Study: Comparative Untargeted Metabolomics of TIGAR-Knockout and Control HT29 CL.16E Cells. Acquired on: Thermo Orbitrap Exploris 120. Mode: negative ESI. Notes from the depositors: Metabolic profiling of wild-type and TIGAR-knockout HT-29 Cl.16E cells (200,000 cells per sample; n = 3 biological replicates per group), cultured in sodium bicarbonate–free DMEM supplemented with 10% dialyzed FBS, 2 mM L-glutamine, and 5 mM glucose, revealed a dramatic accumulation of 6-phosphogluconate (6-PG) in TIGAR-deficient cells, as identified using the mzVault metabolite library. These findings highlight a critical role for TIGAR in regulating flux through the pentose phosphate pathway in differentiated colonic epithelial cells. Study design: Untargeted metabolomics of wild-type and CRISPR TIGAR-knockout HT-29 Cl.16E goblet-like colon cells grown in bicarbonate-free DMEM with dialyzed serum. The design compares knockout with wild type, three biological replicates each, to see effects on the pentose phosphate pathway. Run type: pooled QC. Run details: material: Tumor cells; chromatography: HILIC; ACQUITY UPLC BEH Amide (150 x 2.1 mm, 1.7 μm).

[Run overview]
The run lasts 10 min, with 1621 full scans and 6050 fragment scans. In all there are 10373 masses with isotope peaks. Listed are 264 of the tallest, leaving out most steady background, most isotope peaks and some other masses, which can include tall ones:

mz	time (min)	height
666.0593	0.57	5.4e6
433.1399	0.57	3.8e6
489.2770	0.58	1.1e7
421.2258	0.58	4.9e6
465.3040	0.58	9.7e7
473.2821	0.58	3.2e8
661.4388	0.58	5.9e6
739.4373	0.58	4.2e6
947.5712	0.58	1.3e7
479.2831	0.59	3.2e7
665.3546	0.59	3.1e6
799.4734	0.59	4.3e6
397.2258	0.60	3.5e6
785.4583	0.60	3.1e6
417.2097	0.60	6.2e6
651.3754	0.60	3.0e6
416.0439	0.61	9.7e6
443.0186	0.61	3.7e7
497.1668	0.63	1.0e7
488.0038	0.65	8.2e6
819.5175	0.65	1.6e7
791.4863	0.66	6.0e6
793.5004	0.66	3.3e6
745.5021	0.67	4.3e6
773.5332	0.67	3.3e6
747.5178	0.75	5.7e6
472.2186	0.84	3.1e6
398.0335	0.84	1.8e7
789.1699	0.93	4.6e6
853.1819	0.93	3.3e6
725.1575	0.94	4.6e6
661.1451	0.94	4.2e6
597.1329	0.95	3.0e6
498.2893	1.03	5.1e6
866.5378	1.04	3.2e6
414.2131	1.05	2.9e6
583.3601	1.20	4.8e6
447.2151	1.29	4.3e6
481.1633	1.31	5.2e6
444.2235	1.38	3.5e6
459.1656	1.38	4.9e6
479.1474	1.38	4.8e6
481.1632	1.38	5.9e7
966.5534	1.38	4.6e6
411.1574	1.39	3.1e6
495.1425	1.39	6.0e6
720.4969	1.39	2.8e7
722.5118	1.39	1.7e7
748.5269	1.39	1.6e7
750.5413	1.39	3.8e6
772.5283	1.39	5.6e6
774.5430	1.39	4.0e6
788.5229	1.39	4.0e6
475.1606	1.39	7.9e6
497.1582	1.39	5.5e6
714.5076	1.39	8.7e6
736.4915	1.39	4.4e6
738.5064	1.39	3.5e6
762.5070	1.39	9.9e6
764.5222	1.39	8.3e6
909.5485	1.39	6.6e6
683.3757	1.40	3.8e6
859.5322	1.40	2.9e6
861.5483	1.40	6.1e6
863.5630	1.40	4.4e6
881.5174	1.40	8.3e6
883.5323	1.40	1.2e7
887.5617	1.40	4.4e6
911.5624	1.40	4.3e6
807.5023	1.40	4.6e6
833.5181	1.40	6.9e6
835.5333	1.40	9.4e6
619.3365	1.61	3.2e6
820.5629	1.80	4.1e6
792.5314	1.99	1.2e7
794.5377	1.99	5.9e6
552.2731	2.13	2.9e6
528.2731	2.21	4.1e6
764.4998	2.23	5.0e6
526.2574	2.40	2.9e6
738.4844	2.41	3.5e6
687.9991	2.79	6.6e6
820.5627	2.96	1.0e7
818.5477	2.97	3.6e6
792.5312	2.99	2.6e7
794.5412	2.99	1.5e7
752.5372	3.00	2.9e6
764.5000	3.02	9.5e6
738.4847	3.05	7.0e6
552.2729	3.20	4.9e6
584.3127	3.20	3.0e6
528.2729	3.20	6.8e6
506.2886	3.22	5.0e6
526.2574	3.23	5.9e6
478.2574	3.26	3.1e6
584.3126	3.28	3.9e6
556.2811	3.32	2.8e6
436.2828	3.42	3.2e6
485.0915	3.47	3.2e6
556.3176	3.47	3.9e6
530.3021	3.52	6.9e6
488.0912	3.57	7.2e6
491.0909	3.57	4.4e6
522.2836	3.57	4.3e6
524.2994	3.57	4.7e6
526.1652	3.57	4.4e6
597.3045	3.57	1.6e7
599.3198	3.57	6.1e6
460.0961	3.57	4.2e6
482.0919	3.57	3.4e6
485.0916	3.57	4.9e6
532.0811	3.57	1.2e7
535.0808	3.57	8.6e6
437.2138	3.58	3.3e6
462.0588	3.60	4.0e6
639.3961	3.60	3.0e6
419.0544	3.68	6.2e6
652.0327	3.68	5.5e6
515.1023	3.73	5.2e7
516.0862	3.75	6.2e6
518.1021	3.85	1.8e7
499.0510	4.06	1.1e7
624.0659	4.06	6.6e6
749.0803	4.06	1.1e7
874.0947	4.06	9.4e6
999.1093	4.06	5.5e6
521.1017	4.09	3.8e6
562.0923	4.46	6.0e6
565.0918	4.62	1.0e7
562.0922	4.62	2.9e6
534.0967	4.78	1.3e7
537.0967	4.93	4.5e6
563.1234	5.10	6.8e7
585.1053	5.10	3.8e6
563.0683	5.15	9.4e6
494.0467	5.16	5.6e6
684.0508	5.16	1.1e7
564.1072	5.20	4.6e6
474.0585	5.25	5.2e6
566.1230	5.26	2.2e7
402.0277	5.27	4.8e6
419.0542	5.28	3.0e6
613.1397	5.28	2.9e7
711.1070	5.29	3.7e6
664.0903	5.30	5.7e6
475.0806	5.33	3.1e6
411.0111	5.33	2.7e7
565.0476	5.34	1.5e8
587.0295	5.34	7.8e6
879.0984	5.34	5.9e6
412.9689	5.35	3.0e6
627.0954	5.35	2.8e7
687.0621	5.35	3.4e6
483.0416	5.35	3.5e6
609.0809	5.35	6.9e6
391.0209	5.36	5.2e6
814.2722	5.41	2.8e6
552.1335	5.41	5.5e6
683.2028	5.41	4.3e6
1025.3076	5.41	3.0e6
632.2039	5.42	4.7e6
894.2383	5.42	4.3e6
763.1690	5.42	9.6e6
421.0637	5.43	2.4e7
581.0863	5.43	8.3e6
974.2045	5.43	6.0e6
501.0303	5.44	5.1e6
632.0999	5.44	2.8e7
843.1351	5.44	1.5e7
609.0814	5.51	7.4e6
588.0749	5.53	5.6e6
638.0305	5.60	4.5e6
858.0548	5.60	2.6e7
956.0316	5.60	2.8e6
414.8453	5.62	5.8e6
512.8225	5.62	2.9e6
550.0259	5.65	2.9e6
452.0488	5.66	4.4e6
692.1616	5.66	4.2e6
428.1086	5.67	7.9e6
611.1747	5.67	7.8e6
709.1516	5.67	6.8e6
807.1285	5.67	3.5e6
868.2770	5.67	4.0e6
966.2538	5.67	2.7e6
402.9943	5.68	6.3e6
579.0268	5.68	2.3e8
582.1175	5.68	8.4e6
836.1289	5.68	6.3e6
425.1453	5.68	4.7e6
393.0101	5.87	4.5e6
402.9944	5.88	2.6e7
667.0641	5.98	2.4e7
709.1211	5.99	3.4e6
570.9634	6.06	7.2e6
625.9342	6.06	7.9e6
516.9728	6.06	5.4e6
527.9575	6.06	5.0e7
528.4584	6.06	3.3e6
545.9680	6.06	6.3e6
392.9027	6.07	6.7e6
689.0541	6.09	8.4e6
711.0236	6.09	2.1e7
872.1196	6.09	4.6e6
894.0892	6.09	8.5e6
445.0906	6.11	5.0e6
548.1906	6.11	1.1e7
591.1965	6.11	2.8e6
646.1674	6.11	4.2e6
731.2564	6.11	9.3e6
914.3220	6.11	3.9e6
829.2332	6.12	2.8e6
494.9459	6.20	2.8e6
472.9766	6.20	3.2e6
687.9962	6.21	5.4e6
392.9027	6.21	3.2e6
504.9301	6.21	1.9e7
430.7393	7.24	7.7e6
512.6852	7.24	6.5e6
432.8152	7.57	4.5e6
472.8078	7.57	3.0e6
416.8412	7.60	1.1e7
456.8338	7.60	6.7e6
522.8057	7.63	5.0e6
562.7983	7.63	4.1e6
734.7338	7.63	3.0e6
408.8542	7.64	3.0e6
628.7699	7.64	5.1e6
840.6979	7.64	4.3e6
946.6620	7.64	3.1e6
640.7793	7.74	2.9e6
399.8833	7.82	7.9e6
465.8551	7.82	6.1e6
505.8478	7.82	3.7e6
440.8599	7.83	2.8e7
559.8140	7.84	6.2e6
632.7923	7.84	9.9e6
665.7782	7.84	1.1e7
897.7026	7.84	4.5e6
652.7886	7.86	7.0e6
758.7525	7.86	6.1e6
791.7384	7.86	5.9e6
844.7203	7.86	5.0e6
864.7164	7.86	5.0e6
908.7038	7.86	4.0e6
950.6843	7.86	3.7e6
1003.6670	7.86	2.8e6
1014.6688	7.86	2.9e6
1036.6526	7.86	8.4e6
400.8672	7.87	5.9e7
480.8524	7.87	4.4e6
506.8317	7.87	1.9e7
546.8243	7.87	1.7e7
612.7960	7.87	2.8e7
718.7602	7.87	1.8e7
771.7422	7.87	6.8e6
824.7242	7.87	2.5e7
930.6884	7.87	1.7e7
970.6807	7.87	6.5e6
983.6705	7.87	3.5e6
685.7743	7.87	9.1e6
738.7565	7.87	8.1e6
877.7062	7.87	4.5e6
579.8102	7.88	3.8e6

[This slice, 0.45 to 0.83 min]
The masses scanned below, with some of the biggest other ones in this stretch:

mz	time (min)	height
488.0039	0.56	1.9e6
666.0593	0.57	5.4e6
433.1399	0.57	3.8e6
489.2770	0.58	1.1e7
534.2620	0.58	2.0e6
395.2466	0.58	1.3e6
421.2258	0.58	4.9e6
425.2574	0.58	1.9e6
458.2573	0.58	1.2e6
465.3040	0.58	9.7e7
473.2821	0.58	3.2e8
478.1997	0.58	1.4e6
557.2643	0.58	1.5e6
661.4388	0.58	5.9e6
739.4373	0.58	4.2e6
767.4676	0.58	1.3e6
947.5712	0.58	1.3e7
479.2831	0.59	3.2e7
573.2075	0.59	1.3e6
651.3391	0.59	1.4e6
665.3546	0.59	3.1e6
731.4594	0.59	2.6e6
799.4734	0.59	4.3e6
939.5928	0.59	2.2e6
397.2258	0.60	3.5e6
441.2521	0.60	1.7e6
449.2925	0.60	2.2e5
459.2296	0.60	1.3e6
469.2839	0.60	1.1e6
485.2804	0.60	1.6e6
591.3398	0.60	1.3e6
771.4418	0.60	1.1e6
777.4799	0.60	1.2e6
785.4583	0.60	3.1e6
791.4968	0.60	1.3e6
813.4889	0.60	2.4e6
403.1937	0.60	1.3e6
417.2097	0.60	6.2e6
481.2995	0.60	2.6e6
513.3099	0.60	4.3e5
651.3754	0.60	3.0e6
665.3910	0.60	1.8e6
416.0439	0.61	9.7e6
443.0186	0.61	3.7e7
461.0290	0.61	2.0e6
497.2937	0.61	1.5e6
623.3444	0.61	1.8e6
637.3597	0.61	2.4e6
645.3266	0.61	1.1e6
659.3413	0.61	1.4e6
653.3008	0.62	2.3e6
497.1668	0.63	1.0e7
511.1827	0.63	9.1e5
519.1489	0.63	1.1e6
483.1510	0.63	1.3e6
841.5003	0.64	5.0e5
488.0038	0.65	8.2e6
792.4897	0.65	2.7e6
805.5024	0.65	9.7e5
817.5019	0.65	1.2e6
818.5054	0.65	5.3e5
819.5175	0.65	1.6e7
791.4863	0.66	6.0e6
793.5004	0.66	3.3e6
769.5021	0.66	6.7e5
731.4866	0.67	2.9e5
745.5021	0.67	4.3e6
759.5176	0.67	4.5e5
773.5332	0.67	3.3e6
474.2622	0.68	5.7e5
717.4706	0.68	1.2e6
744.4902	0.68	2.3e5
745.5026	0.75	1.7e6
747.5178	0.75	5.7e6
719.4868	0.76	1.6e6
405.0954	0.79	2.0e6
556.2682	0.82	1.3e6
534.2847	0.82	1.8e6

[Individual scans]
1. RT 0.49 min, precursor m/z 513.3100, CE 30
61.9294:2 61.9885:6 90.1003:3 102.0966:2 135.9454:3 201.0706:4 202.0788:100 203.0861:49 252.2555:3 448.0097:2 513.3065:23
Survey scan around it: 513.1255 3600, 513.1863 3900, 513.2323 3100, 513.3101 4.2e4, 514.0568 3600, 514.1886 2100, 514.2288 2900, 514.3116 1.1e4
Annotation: Ranked ion formulas (unconfirmed): C26H46N2O6P-, score 0.23. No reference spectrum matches.

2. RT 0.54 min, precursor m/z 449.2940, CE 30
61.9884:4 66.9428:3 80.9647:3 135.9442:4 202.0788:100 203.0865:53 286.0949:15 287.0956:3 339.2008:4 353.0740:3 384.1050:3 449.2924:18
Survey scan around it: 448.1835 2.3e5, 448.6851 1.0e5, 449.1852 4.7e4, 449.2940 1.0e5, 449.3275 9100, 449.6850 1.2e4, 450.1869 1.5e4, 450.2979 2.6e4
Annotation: Ranked ion formulas (unconfirmed): C23H45O6S-, score 0.23. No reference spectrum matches. The spectrum may be mixed.

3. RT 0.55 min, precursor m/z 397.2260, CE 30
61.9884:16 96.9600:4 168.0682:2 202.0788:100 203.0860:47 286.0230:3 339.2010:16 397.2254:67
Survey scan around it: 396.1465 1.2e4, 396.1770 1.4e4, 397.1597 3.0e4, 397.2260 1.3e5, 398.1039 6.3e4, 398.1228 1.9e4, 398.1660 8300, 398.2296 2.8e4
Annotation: Ranked ion formulas (unconfirmed): C20H34N2O4P-, score 0.14. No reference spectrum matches.

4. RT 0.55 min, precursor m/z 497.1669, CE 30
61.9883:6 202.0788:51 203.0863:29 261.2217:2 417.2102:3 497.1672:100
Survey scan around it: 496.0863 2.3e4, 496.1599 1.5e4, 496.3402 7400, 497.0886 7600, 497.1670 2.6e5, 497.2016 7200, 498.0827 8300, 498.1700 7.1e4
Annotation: The ion is C24H33O7S2-. Estimated probability 0.97. Class: Benzene and substituted derivatives. This scan alone may not settle the call.
Annotated peaks:
- 497.1672: precursor
- 417.2102: C24H33O4S- (SO3 lost)
- 261.2217: C18H29O-

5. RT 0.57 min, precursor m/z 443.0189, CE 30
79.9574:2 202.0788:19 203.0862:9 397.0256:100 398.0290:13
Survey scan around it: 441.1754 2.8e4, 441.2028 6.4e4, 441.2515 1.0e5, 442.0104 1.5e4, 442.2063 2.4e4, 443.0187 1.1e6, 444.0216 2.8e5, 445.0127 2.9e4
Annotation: Ranked ion formulas (unconfirmed): C11H17N4O9P2S-, score 0.09. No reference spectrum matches.

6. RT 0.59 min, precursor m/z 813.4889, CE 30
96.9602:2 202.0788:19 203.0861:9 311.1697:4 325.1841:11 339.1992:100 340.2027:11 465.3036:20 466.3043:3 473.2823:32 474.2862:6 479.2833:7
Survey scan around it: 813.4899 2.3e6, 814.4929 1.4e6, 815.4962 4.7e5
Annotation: The ion is C41H75NaO12P-. Another ion of the same compound would help confirm this.

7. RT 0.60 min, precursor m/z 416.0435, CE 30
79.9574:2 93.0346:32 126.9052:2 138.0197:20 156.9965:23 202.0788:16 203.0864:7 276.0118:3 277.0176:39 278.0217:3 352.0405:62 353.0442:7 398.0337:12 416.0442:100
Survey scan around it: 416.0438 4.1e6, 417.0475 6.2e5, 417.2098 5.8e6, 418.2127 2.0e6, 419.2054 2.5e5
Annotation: Mass differences fit H2O to 398.0337. Formula: undetermined. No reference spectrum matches.

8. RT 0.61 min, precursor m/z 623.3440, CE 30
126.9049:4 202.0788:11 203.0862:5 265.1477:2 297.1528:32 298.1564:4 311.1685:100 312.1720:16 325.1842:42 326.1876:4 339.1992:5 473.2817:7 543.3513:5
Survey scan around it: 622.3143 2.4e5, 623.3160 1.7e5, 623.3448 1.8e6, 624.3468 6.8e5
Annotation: The ion at 311.1685 would be the monomer if this is a proton-bound dimer. Ranked ion formulas (unconfirmed): C34H47N4O7-, score 0.09. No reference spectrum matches.

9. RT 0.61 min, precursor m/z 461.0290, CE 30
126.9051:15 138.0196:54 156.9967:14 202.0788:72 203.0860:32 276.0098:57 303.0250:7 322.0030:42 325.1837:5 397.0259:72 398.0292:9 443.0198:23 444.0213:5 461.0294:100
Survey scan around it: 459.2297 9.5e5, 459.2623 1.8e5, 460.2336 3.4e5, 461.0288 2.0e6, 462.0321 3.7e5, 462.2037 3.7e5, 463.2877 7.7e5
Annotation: Mass differences fit H2O to 443.0198. Ranked ion formulas (unconfirmed): C19H13N2O10S-, score 0.35. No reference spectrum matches.

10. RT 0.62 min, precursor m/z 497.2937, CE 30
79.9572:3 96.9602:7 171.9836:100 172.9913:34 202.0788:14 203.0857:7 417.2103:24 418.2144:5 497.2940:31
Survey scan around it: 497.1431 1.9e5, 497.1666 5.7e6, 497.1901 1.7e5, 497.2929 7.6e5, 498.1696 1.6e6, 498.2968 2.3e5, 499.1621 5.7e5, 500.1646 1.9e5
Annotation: Ranked ion formulas (unconfirmed): C27H45O6S-, score 0.74. Top candidate: [M-H]- of C27H46O6S. Assuming C27H45O6S-: assigned ions: 417.2103 C24H33O4S-, 172.9913 C6H5O4S-, 96.9602 HO4S-. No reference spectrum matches. The spectrum may be mixed.

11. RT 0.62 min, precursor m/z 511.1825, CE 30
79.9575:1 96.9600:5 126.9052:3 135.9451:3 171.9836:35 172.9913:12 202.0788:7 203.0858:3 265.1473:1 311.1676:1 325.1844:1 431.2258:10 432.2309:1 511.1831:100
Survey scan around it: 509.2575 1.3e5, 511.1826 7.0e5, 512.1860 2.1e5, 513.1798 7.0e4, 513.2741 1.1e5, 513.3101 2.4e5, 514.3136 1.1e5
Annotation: Mass differences fit SO3 to 431.2258. Ranked ion formulas (unconfirmed): C25H35O7S2-, score 0.10. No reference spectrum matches.

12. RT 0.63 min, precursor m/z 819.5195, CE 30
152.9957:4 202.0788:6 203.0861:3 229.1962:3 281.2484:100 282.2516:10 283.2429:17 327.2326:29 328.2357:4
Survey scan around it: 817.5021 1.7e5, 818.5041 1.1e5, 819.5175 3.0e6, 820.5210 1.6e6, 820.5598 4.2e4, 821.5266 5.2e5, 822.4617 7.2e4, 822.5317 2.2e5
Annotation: Level 3: PG 18:1_22:6 | C46H77O10P | [M-H]-.
Annotated peaks:
- 327.2326: C22H31O2-
- 283.2429: C21H31-
- 281.2484: C18H33O2-
- 152.9957: C3H6O5P-

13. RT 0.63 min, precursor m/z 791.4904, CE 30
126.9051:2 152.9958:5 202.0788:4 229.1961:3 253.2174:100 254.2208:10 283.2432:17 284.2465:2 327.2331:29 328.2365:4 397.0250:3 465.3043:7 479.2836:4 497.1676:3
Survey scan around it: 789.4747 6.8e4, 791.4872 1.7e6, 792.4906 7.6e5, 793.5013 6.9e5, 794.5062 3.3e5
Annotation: The fragments point to phosphatidylglycerol (or its isomer BMP): PG 16:1_22:6, C44H73O10P, [M-H]-. Chain lengths come from the fragments; sn-positions and double-bond positions are open.
Annotated peaks:
- 327.2331: C22H31O2-
- 283.2432: C21H31-
- 253.2174: C16H29O2-
- 152.9958: C3H6O5P-

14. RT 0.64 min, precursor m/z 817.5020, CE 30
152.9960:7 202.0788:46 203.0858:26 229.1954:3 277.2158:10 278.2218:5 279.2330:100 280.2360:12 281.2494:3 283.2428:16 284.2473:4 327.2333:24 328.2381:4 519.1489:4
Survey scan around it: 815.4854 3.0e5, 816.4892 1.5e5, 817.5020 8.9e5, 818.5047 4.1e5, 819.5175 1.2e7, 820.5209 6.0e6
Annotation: The fragments point to phosphatidylglycerol (or its isomer BMP): PG 18:2_22:6, C46H75O10P, [M-H]-.
Annotated peaks:
- 327.2333: C22H31O2-
- 283.2428: C21H31-
- 279.2330: C18H31O2-
- 152.9960: C3H6O5P-

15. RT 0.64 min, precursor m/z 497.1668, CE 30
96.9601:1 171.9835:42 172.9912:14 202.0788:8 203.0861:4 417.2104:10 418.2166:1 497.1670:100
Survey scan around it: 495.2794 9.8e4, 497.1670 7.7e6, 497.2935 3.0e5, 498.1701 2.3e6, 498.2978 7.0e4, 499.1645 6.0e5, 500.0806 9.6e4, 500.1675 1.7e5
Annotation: C24H33O7S2-; most likely C24H34O7S2 as [M-H]-. No structure assigned. Estimated probability 0.99. Class: Benzene and substituted derivatives.
Possible structures for C24H34O7S2 [M-H]- (probability):
- 4-dodecyl-2-(4-sulfophenoxy)benzenesulfonic acid, CCCCCCCCCCCCc1ccc(S(=O)(=O)O)c(Oc2ccc(S(=O)(=O)O)cc2)c1 (18%)
- 3-dodecyl-4-(4-sulfophenoxy)benzenesulfonic acid, CCCCCCCCCCCCc1cc(S(=O)(=O)O)ccc1Oc1ccc(S(=O)(=O)O)cc1 (5%)
- 5-dodecyl-2-(4-sulfophenoxy)benzenesulfonic acid, CCCCCCCCCCCCc1ccc(Oc2ccc(S(=O)(=O)O)cc2)c(S(=O)(=O)O)c1 (5%)
- 2-dodecyl-6-(4-sulfophenoxy)benzenesulfonic acid, CCCCCCCCCCCCc1cccc(Oc2ccc(S(=O)(=O)O)cc2)c1S(=O)(=O)O (5%)
- other (67%)
Annotated peaks:
- 497.1670: precursor
- 417.2104: C24H33O4S- (SO3 lost)
- 172.9912: C6H5O4S-
- 171.9835: C6H4O4S-•

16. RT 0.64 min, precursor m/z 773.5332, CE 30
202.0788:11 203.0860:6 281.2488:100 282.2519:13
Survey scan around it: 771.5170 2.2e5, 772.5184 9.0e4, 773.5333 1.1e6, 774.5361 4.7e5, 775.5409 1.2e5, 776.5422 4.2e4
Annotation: [M-H]- of PG 18:1_18:1, C42H79O10P (rule-based lipid annotation).
Annotated peaks:
- 281.2488: C18H33O2-

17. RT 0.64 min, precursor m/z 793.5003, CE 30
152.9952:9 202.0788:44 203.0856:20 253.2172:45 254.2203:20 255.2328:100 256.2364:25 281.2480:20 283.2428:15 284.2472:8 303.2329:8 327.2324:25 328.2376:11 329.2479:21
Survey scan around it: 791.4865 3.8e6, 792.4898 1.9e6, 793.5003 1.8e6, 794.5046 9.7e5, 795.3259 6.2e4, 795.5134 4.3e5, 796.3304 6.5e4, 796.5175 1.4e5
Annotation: Fragments are those of a phosphatidylglycerol (or its isomer BMP). Mass fits PG 38:6, C44H75O10P, as [M-H]-.
Annotated peaks:
- 329.2479: C22H33O2-
- 327.2324: C22H31O2-
- 303.2329: C20H31O2-
- 283.2428: C21H31-
- 281.2480: C18H33O2-
- 255.2328: C16H31O2-
- 253.2172: C16H29O2-
- 152.9952: C3H6O5P-

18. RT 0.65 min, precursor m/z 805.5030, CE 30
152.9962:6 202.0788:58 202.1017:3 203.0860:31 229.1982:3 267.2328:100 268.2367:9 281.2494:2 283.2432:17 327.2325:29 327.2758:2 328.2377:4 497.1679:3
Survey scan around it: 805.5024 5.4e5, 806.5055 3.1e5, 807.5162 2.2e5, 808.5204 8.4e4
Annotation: Fragments are those of a phosphatidylglycerol (or its isomer BMP). Mass fits PG 17:1_22:6, C45H75O10P, as [M-H]-.
Annotated peaks:
- 327.2325: C22H31O2-
- 283.2432: C21H31-
- 267.2328: C17H31O2-
- 152.9962: C3H6O5P-

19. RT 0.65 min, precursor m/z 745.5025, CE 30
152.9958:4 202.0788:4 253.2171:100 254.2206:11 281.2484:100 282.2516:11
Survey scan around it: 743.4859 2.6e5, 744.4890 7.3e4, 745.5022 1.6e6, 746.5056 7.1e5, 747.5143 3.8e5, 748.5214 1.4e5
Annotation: phosphatidylglycerol (or its isomer BMP); PG 16:1_18:1; C40H75O10P; [M-H]-.
Annotated peaks:
- 281.2484: C18H33O2-
- 253.2171: C16H29O2-

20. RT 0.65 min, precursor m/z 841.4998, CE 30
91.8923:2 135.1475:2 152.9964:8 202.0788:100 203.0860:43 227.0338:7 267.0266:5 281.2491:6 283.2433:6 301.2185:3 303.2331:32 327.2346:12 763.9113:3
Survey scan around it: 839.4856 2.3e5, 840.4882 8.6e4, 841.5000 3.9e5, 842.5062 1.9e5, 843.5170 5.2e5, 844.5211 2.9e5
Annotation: Appears at about the same time as scan 12, and together they fit one molecule, C46H77O10P, as [M-H]- there and [M+Na-2H]- here. The ion is then C46H75NaO10P-.
Annotated peaks:
- 303.2331: C20H31O2-
- 283.2433: C21H31-
- 281.2491: C18H33O2-

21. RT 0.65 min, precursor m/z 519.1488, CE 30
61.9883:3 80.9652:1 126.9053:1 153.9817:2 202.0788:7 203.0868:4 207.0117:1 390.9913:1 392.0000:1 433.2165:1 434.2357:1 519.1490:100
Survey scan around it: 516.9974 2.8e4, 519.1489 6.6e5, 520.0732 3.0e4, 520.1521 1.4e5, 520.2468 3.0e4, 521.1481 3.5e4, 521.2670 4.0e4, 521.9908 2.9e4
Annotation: Comes out with scan 15, and together they fit one molecule, C24H34O7S2, as [M-H]- there and [M+Na-2H]- here. The ion is then C24H32NaO7S2-.
Annotated peaks:
- 519.1490: precursor
- 390.9913: C15H12NaO7S2- (C9H20 lost)
- 207.0117: C10H7O3S-
- 80.9652: HO3S-

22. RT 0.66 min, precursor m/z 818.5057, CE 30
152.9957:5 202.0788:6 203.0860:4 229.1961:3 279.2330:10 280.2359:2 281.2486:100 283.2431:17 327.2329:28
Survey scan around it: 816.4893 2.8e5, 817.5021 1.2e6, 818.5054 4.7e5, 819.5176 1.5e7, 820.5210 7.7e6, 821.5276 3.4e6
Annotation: Ion formula probably C46H74O10P-.

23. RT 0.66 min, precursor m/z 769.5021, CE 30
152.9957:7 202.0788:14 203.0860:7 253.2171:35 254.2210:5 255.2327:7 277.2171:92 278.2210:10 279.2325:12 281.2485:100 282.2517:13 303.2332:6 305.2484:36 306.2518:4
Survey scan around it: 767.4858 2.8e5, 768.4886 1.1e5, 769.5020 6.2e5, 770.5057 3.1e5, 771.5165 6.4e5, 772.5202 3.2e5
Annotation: Fragments are those of a phosphatidylglycerol (or its isomer BMP). Mass fits PG 36:4, C42H75O10P, as [M-H]-.
Annotated peaks:
- 305.2484: C20H33O2-
- 303.2332: C20H31O2-
- 281.2485: C18H33O2-
- 279.2325: C18H31O2-
- 277.2171: C18H29O2-
- 255.2327: C16H31O2-
- 253.2171: C16H29O2-
- 152.9957: C3H6O5P-

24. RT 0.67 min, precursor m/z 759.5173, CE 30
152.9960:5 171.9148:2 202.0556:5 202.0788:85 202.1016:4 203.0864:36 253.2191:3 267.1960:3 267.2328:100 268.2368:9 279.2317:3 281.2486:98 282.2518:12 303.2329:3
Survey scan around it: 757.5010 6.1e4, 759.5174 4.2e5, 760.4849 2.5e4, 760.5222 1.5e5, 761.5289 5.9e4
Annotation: The fragments point to phosphatidylglycerol (or its isomer BMP): PG 17:1_18:1, C41H77O10P, [M-H]-.
Annotated peaks:
- 281.2486: C18H33O2-
- 267.2328: C17H31O2-
- 152.9960: C3H6O5P-

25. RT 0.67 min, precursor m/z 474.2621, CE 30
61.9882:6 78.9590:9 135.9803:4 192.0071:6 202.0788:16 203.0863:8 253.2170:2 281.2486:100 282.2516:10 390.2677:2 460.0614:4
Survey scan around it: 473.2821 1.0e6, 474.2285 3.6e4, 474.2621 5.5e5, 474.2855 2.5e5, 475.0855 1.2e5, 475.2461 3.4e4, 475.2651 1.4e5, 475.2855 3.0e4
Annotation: C23H41NO7P- fits the precursor's mass; [M-H]- of C23H42NO7P. Structure not assigned.
Annotated peaks:
- 281.2486: C18H33O2- (C5H8NO5P lost)
- 192.0071: C5H7NO5P-
- 78.9590: O3P-

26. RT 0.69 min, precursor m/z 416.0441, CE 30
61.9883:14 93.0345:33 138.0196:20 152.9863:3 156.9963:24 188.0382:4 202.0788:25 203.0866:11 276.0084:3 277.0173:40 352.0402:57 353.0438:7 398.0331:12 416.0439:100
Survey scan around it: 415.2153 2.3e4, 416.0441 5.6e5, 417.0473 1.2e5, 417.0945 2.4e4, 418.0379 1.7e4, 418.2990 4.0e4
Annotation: Mass differences fit H2O to 398.0331. Formula: undetermined. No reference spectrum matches.

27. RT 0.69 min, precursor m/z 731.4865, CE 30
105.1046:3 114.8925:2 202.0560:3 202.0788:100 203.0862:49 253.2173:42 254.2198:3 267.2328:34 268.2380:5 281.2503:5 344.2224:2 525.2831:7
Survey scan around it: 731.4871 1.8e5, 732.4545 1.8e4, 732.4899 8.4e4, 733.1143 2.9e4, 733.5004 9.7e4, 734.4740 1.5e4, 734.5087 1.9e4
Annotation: C39H72O10P-; most likely C39H73O10P as [M-H]-. No structure assigned. Estimated probability 0.71. Class: Glycerophospholipids.
Annotated peaks:
- 525.2831: C24H46O10P-
- 267.2328: C17H31O2-
- 253.2173: C16H29O2-

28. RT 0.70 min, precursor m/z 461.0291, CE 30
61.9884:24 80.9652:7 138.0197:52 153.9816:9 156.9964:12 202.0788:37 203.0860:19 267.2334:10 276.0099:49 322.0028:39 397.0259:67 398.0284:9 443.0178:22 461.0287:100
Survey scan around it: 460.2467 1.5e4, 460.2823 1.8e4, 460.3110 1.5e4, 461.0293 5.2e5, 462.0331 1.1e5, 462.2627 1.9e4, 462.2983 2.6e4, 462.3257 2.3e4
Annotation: Mass differences fit H2O to 443.0178. Ranked ion formulas (unconfirmed): C19H13N2O10S-, score 0.34. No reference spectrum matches.

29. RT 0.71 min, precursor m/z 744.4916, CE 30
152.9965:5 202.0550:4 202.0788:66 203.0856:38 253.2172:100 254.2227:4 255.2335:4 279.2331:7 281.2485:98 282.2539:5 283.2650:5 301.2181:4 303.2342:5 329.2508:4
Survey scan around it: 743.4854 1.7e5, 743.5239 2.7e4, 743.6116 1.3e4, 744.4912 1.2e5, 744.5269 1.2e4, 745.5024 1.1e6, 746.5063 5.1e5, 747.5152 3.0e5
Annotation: Ion formula probably C40H72O10P-.

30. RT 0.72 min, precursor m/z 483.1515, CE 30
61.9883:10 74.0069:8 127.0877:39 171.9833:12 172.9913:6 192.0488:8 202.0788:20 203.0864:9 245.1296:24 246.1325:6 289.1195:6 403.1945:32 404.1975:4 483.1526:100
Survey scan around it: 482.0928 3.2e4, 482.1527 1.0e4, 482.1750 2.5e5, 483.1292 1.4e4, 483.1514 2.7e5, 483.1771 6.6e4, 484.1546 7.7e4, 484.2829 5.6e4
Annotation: Appears at about the same time as scan 4, and the two masses fit one molecule, C22H30O5S2, as [M+CH3COO]- there and [M+HCOO]- here. From this scan alone: Mass differences fit SO3 to 403.1945. Formula: undetermined. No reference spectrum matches.

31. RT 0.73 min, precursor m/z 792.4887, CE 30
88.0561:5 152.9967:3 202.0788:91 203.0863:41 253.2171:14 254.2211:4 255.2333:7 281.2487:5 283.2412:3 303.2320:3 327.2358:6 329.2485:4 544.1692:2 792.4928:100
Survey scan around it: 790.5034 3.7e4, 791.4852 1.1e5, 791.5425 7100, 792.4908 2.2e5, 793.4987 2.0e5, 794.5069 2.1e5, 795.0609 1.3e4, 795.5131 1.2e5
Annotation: Ion formula probably C44H72O10P-.

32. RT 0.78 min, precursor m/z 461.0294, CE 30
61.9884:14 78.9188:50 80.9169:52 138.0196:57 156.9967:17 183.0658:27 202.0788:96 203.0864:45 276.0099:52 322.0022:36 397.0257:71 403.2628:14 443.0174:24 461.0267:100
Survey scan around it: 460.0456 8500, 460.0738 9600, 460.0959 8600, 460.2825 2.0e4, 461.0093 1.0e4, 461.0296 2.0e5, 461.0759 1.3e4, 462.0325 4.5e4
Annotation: Ranked ion formulas (unconfirmed): C19H13N2O10S-, score 0.29. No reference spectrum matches.

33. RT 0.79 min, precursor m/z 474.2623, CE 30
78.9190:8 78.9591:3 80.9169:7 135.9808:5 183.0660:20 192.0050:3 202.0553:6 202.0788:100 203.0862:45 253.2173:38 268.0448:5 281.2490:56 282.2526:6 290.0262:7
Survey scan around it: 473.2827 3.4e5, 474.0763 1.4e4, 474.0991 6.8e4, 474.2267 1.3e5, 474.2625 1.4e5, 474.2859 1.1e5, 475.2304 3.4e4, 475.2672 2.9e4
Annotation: Ranked ion formulas (unconfirmed): C23H41NO7P-, score 0.92. Top candidate: [M-H]- of C23H42NO7P. Assuming C23H41NO7P-: peaks explained: 281.2490 C18H33O2-, 253.2173 C16H29O2-, 183.0660 C9H11O4-, 135.9808 C2H3NO4P-. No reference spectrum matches. The spectrum may be mixed.

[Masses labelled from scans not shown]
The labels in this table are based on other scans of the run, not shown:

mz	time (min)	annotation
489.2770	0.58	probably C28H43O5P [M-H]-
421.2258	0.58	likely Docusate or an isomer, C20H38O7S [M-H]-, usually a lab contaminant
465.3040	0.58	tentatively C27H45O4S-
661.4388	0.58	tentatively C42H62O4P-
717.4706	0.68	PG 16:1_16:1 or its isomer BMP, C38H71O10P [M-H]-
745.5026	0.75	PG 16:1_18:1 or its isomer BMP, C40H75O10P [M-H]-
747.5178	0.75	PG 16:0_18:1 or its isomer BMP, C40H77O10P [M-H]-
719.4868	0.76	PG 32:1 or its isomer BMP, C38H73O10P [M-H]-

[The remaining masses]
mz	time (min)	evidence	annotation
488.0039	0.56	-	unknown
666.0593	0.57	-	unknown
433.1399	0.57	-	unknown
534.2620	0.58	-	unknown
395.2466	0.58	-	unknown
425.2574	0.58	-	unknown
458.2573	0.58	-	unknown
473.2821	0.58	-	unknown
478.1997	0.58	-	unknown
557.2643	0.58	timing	probably [M-H+HCOONa]- of the molecule that gives 489.2770 (C28H43O5P)
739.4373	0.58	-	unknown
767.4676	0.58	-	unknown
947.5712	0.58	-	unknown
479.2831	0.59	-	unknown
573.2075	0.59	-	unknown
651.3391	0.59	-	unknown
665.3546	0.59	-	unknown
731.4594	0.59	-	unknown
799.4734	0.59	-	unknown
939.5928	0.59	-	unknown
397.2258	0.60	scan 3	unknown
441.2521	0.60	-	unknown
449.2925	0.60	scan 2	unknown
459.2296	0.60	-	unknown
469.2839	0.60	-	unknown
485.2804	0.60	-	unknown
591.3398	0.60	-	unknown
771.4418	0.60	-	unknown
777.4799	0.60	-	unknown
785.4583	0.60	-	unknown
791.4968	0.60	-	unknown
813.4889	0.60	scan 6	probably C41H75NaO12P-
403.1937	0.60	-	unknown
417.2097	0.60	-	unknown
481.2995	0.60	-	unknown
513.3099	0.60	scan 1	unknown
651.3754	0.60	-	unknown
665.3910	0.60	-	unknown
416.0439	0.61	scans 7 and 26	unknown
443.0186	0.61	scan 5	unknown
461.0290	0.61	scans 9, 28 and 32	unknown
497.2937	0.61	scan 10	unknown
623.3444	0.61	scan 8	unknown
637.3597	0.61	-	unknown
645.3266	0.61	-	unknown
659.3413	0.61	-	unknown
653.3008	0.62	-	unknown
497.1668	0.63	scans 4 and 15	probably C24H34O7S2 [M-H]-
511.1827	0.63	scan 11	unknown
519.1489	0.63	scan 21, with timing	probably [M+Na-2H]- of the molecule that gives 497.1668 (C24H34O7S2)
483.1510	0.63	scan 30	unknown
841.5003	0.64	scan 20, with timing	probably [M+Na-2H]- of the molecule that gives 819.5175 (PG 18:1_22:6 or its isomer BMP)
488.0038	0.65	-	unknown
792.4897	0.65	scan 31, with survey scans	probably an isotope peak of 791.4863
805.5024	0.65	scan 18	PG 17:1_22:6 or its isomer BMP, C45H75O10P [M-H]-
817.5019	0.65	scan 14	PG 18:2_22:6 or its isomer BMP, C46H75O10P [M-H]-
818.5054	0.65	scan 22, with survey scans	probably an isotope peak of 817.5019
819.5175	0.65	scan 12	PG 18:1_22:6 or its isomer BMP, C46H77O10P [M-H]-
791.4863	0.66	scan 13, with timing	PG 16:1_22:6 or its isomer BMP, C44H73O10P [M-H]-, though it may just be [M+Na-2H]- of the molecule that gives 769.5021 (PG 36:4 or its isomer BMP)
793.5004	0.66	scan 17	PG 38:6 or its isomer BMP, C44H75O10P [M-H]-
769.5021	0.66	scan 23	PG 36:4 or its isomer BMP, C42H75O10P [M-H]-
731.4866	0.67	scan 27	probably C39H73O10P [M-H]-
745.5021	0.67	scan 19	PG 16:1_18:1 or its isomer BMP, C40H75O10P [M-H]-
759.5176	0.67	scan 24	PG 17:1_18:1 or its isomer BMP, C41H77O10P [M-H]-
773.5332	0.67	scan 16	PG 18:1_18:1 or its isomer BMP, C42H79O10P [M-H]-
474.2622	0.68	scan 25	probably C23H42NO7P [M-H]-
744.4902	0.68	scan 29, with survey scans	probably an isotope peak of 743.4858
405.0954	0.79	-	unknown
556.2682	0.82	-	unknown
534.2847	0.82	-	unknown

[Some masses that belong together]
- At 0.58 min, 2 masses probably come from one molecule, C28H43O5P: 489.2770 [M-H]- and 557.2643 [M-H+HCOONa]-.
- At 0.63 min, 2 masses probably come from one molecule, C24H34O7S2: 497.1668 [M-H]- and 519.1489 [M+Na-2H]-.
- At 0.65 min, 2 masses probably come from one molecule, PG 18:1_22:6 or its isomer BMP (C46H77O10P): 819.5175 [M-H]- and 841.5003 [M+Na-2H]-.